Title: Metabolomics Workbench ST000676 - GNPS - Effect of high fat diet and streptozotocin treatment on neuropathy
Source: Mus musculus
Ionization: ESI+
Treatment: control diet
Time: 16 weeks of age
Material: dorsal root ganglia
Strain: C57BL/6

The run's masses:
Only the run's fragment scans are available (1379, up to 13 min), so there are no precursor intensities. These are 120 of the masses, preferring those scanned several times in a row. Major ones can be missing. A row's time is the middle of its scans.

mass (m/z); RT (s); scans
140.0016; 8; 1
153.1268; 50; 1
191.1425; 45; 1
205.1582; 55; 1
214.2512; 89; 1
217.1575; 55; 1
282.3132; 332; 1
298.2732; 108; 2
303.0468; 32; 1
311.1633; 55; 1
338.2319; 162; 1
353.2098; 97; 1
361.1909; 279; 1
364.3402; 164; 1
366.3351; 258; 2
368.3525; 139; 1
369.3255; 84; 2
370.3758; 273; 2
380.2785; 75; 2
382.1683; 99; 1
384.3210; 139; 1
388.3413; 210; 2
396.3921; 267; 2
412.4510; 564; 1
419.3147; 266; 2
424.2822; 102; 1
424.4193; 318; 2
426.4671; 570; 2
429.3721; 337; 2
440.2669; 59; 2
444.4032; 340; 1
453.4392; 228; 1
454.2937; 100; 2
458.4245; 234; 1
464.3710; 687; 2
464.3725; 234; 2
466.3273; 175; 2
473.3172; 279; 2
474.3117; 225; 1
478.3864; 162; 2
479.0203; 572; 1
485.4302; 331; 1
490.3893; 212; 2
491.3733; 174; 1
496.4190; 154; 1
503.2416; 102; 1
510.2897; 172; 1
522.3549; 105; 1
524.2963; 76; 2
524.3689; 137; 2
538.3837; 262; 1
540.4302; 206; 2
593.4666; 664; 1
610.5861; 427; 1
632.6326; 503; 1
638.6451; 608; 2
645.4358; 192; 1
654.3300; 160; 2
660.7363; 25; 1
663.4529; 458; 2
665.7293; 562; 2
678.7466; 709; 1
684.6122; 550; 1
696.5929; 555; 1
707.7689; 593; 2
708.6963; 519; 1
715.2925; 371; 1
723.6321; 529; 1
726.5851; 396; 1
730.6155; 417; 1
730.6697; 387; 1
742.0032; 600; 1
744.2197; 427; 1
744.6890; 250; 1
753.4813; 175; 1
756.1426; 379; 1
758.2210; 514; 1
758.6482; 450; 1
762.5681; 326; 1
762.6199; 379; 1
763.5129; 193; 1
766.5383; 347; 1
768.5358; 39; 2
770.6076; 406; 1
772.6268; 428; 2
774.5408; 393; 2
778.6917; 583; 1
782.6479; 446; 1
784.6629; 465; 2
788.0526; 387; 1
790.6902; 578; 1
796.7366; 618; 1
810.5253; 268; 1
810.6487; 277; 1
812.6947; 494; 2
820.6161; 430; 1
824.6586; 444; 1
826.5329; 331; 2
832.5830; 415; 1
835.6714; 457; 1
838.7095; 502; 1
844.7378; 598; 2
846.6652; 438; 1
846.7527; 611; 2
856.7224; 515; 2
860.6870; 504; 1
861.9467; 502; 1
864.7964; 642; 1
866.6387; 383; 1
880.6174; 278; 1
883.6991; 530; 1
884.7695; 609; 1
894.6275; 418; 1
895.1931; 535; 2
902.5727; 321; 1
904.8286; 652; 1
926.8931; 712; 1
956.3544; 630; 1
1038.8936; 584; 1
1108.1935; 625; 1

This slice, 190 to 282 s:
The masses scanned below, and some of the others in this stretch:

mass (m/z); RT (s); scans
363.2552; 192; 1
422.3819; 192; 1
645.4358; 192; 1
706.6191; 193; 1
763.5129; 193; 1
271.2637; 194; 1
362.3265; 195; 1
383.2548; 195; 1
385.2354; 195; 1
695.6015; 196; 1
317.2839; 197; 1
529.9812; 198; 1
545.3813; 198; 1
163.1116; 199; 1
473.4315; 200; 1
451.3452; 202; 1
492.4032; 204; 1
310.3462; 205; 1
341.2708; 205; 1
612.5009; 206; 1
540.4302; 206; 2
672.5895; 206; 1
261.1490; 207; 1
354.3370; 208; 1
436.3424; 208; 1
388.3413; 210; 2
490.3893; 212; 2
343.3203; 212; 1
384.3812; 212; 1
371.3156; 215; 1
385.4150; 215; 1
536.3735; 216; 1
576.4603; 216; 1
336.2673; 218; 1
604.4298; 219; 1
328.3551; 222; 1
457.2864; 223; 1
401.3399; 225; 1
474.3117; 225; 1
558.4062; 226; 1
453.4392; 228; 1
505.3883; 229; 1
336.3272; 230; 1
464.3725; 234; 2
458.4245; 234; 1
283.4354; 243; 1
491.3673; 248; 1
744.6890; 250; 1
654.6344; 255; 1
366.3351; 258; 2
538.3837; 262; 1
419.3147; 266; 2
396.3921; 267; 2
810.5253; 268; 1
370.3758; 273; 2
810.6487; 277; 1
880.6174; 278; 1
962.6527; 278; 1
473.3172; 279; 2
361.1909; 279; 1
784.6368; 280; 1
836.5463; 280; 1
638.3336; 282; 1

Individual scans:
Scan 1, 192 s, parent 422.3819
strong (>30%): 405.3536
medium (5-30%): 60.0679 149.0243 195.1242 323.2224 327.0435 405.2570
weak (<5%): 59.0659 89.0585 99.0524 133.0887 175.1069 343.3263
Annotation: Tentative composition C23H52NO5+. A better scan would help confirm this.

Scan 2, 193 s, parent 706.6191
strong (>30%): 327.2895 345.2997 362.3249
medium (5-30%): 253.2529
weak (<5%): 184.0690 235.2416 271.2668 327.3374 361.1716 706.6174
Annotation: A weak lead: MG 17:0, C20H40O4, [2M+NH4]+. This ion alone may not settle the call. (p = 0.51).
Peak assignments: 706.6174: C40H84NO8+ precursor; 362.3249: C20H44NO4+; 345.2997: C20H41O4+; 327.2895: C20H39O3+; 253.2529: C17H33O+

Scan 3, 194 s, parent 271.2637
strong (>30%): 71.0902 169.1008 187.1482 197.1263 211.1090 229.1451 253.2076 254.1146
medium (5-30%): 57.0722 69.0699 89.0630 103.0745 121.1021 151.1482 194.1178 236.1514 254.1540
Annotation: Tentative composition C17H35O2+. A better scan would help confirm this.

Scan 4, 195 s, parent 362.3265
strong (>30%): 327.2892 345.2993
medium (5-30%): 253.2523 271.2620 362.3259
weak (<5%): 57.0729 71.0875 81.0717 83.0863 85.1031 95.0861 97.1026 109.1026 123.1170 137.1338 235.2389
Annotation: Elutes with scan 2, and the two masses fit one molecule, C20H40O4, as [2M+NH4]+ there and [M+NH4]+ here. That would make the ion C20H44NO4+.
Peak assignments: 362.3259: C20H44NO4+ precursor; 345.2993: C20H41O4+ (loss of NH3); 327.2892: C20H39O3+ (loss of H2O + NH3); 271.2620: C17H35O2+ (loss of C3H9NO2); 253.2523: C17H33O+

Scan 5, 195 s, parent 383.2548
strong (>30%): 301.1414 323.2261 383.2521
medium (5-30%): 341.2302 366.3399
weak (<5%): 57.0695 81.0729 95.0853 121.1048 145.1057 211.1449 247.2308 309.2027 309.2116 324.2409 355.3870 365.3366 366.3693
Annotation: Comes out with scan 2, and together they fit one molecule, C20H40O4, as [2M+NH4]+ there and [M+K]+ here. So this ion is probably C20H40KO4+.

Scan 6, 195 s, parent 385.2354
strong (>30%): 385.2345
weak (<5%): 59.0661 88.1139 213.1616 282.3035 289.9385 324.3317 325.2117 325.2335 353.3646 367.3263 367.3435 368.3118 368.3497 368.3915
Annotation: Tentative composition C22H34NaO4+. This ion alone may not settle the call.

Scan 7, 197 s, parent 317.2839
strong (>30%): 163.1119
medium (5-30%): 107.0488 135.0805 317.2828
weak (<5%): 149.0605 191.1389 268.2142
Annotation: Tentative composition C22H37O+. (p = 0.75).
Peak assignments: 317.2828: C22H37O+ precursor; 163.1119: C11H15O+; 135.0805: C9H11O+; 107.0488: C7H7O+

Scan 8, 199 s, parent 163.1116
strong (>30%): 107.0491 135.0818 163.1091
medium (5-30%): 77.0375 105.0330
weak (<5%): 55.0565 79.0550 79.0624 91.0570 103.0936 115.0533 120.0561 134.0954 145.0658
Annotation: Neutral losses: C4H8 to 107.0491. Low-mass fragments fit 107.0491 C7H7O+. No formula scored well. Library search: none.

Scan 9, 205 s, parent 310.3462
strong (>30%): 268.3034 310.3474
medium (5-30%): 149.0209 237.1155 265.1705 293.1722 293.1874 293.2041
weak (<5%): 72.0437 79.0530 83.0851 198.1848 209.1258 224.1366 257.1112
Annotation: Low-mass fragments fit 83.0851 C6H11+, 72.0437 C3H6NO+. No formula scored well. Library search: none.

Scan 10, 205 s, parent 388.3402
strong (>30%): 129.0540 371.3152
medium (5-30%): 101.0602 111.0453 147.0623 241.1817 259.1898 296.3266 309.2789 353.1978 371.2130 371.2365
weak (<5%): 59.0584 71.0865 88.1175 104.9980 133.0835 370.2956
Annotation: Neutral losses: NH3 to 371.3152. Formula candidates: C22H46NO4+, score 0.85. The first would be C22H42O4 as [M+NH4]+. Assuming C22H46NO4+: peaks explained: 371.3152 C22H43O4+, 309.2789 C20H37O2+, 259.1898 C14H27O4+, 129.0540 C6H9O3+, 101.0602 C5H9O2+. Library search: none.

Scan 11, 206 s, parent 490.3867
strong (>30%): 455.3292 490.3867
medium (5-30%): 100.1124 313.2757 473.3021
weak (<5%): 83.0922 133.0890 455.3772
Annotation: Tentative composition C30H52NO4+. A better scan would help confirm this.

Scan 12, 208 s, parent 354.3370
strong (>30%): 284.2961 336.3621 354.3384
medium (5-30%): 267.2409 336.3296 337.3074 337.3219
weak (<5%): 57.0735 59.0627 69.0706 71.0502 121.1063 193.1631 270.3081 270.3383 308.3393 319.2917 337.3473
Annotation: Composition C22H44NO2+; not identified further. A better scan would help confirm this.

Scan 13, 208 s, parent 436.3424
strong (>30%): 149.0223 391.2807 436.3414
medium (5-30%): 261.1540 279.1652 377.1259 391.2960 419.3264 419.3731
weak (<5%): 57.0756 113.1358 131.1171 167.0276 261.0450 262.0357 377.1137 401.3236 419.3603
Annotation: Composition C26H46NO4+; not identified further. A better scan would help confirm this.

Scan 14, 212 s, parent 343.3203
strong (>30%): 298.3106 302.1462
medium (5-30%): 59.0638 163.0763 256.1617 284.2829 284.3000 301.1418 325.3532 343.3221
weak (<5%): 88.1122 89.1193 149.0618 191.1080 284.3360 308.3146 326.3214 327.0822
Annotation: Tentative composition C21H43O3+. This ion alone may not settle the call. Some main peaks are unassigned, so the spectrum may be mixed.

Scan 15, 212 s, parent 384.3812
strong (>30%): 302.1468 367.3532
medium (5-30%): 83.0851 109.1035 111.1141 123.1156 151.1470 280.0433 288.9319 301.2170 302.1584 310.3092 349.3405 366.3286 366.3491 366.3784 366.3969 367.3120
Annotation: Tentative composition C24H50NO2+.

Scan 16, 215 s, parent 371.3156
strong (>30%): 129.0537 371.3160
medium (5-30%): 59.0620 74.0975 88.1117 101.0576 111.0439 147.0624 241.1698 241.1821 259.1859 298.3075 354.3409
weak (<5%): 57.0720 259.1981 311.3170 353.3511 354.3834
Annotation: Composition C22H43O4+; not identified further. A better scan would help confirm this.

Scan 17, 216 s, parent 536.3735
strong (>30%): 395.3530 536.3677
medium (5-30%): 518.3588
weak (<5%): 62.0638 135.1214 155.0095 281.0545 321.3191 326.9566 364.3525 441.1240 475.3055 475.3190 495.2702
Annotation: [M+H]+ of LPE 22:1, C27H54NO7P. (p = 0.94).
Peak assignments: 536.3677: C27H55NO7P+ precursor; 518.3588: C27H53NO6P+ (loss of H2O); 475.3190: C25H48O6P+ (loss of C2H7NO); 395.3530: C25H47O3+

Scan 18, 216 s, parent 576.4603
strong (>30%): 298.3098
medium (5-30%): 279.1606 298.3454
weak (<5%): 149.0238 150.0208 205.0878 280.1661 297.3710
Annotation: Formula candidates: C35H62NO5+, score 0.80. Assuming C35H62NO5+: assigned ions: 298.3454 C20H44N+, 298.3098 C19H40NO+, 149.0238 C8H5O3+. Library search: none.

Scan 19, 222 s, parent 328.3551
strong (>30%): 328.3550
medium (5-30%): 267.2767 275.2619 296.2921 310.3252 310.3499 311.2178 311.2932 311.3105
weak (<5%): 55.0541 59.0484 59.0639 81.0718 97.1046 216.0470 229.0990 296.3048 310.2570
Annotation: Low-mass fragments fit 59.0484 C3H7O+, 55.0541 C4H7+. No formula scored well. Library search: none.

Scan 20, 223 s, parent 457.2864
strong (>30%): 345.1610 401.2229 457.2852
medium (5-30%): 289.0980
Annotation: Ion C28H42O3P+, likely [M+H]+ of C28H41O3P; structure open. (p = 0.71).
Peak assignments: 457.2852: C28H42O3P+ precursor; 401.2229: C24H34O3P+ (loss of C4H8); 345.1610: C20H26O3P+; 289.0980: C16H18O3P+
Possible structures for C28H41O3P [M+H]+ (probability): CC(C)(C)c1cc(C(C)(C)C)c2op(O)oc3c(C(C)(C)C)cc(C(C)(C)C)cc3c2c1 27%; other 73%

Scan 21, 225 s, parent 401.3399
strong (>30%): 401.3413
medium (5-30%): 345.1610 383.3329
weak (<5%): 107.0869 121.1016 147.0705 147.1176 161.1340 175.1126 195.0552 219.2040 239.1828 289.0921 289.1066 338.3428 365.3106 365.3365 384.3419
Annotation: Tentative composition C27H45O2+.

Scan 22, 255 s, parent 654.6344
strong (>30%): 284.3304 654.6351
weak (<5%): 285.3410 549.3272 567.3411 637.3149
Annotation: Formula candidates: C41H84NO4+, score 0.30. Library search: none.

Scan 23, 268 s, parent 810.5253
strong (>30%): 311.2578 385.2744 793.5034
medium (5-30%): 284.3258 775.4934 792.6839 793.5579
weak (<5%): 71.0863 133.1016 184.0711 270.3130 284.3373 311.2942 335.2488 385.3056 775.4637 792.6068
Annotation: Ion C44H77NO10P+, likely [M+NH4]+ of C44H73O10P; structure open. (p = 0.97). Likely class: Glycerophospholipids.
Peak assignments: 793.5034: C44H74O10P+ (loss of NH3); 775.4934: C44H72O9P+ (loss of H2O + NH3); 385.2744: C25H37O3+; 311.2578: C19H35O3+

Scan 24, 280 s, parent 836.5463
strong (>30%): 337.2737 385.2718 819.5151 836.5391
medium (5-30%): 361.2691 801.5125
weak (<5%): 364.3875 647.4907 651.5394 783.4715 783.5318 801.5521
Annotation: Tentative composition C46H79NO10P+.
Peak assignments: 836.5391: C46H79NO10P+ precursor; 819.5151: C46H76O10P+ (loss of NH3); 337.2737: C21H37O3+

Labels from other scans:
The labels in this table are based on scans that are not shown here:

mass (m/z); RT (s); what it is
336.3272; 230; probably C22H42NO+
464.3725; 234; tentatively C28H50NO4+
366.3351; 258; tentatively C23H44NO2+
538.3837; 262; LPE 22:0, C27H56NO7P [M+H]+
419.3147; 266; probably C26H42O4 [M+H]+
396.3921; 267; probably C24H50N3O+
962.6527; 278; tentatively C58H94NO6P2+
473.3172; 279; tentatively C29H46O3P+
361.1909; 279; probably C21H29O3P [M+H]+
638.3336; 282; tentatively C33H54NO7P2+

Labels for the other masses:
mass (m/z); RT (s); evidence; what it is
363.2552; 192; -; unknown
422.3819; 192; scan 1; tentatively C23H52NO5+
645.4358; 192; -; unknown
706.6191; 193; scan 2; tentatively MG 17:0, C20H40O4 [2M+NH4]+
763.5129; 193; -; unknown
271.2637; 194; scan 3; tentatively C17H35O2+
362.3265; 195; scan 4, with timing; probably [M+NH4]+ of the molecule that gives 706.6191 (tentatively MG 17:0)
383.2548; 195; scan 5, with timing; probably [M+K]+ of the molecule that gives 706.6191 (tentatively MG 17:0)
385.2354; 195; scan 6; tentatively C22H34NaO4+
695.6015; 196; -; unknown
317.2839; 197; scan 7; tentatively C22H37O+
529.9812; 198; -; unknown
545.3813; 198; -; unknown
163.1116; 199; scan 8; unknown
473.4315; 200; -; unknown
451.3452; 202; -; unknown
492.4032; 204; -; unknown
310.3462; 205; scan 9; unknown
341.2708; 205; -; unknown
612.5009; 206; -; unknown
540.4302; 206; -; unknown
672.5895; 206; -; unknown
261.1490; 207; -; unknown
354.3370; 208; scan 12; probably C22H44NO2+
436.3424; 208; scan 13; probably C26H46NO4+
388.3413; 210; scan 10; unknown
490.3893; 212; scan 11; tentatively C30H52NO4+
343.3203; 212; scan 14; tentatively C21H43O3+ (the spectrum may be mixed)
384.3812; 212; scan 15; tentatively C24H50NO2+
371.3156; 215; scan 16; probably C22H43O4+
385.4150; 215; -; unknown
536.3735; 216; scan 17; LPE 22:1, C27H54NO7P [M+H]+
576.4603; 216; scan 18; unknown
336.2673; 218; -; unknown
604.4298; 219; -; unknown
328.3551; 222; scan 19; unknown
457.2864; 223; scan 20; probably C28H41O3P [M+H]+
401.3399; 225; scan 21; tentatively C27H45O2+
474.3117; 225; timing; probably [M+NH4]+ of the molecule that gives 457.2864 (C28H41O3P)
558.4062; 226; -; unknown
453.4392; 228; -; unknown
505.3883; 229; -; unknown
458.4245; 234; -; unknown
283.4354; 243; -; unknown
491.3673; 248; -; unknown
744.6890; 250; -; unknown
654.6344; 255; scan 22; unknown
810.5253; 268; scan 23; probably C44H73O10P [M+NH4]+
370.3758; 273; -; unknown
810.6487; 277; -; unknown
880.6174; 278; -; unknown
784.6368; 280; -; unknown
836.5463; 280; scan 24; tentatively C46H79NO10P+

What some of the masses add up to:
- At 193 s, 3 masses probably come from one molecule, tentatively MG 17:0 (C20H40O4): 706.6191 [2M+NH4]+, 362.3265 [M+NH4]+ and 383.2548 [M+K]+.
- At 223 s, 2 masses probably come from one molecule, C28H41O3P: 457.2864 [M+H]+ and 474.3117 [M+NH4]+.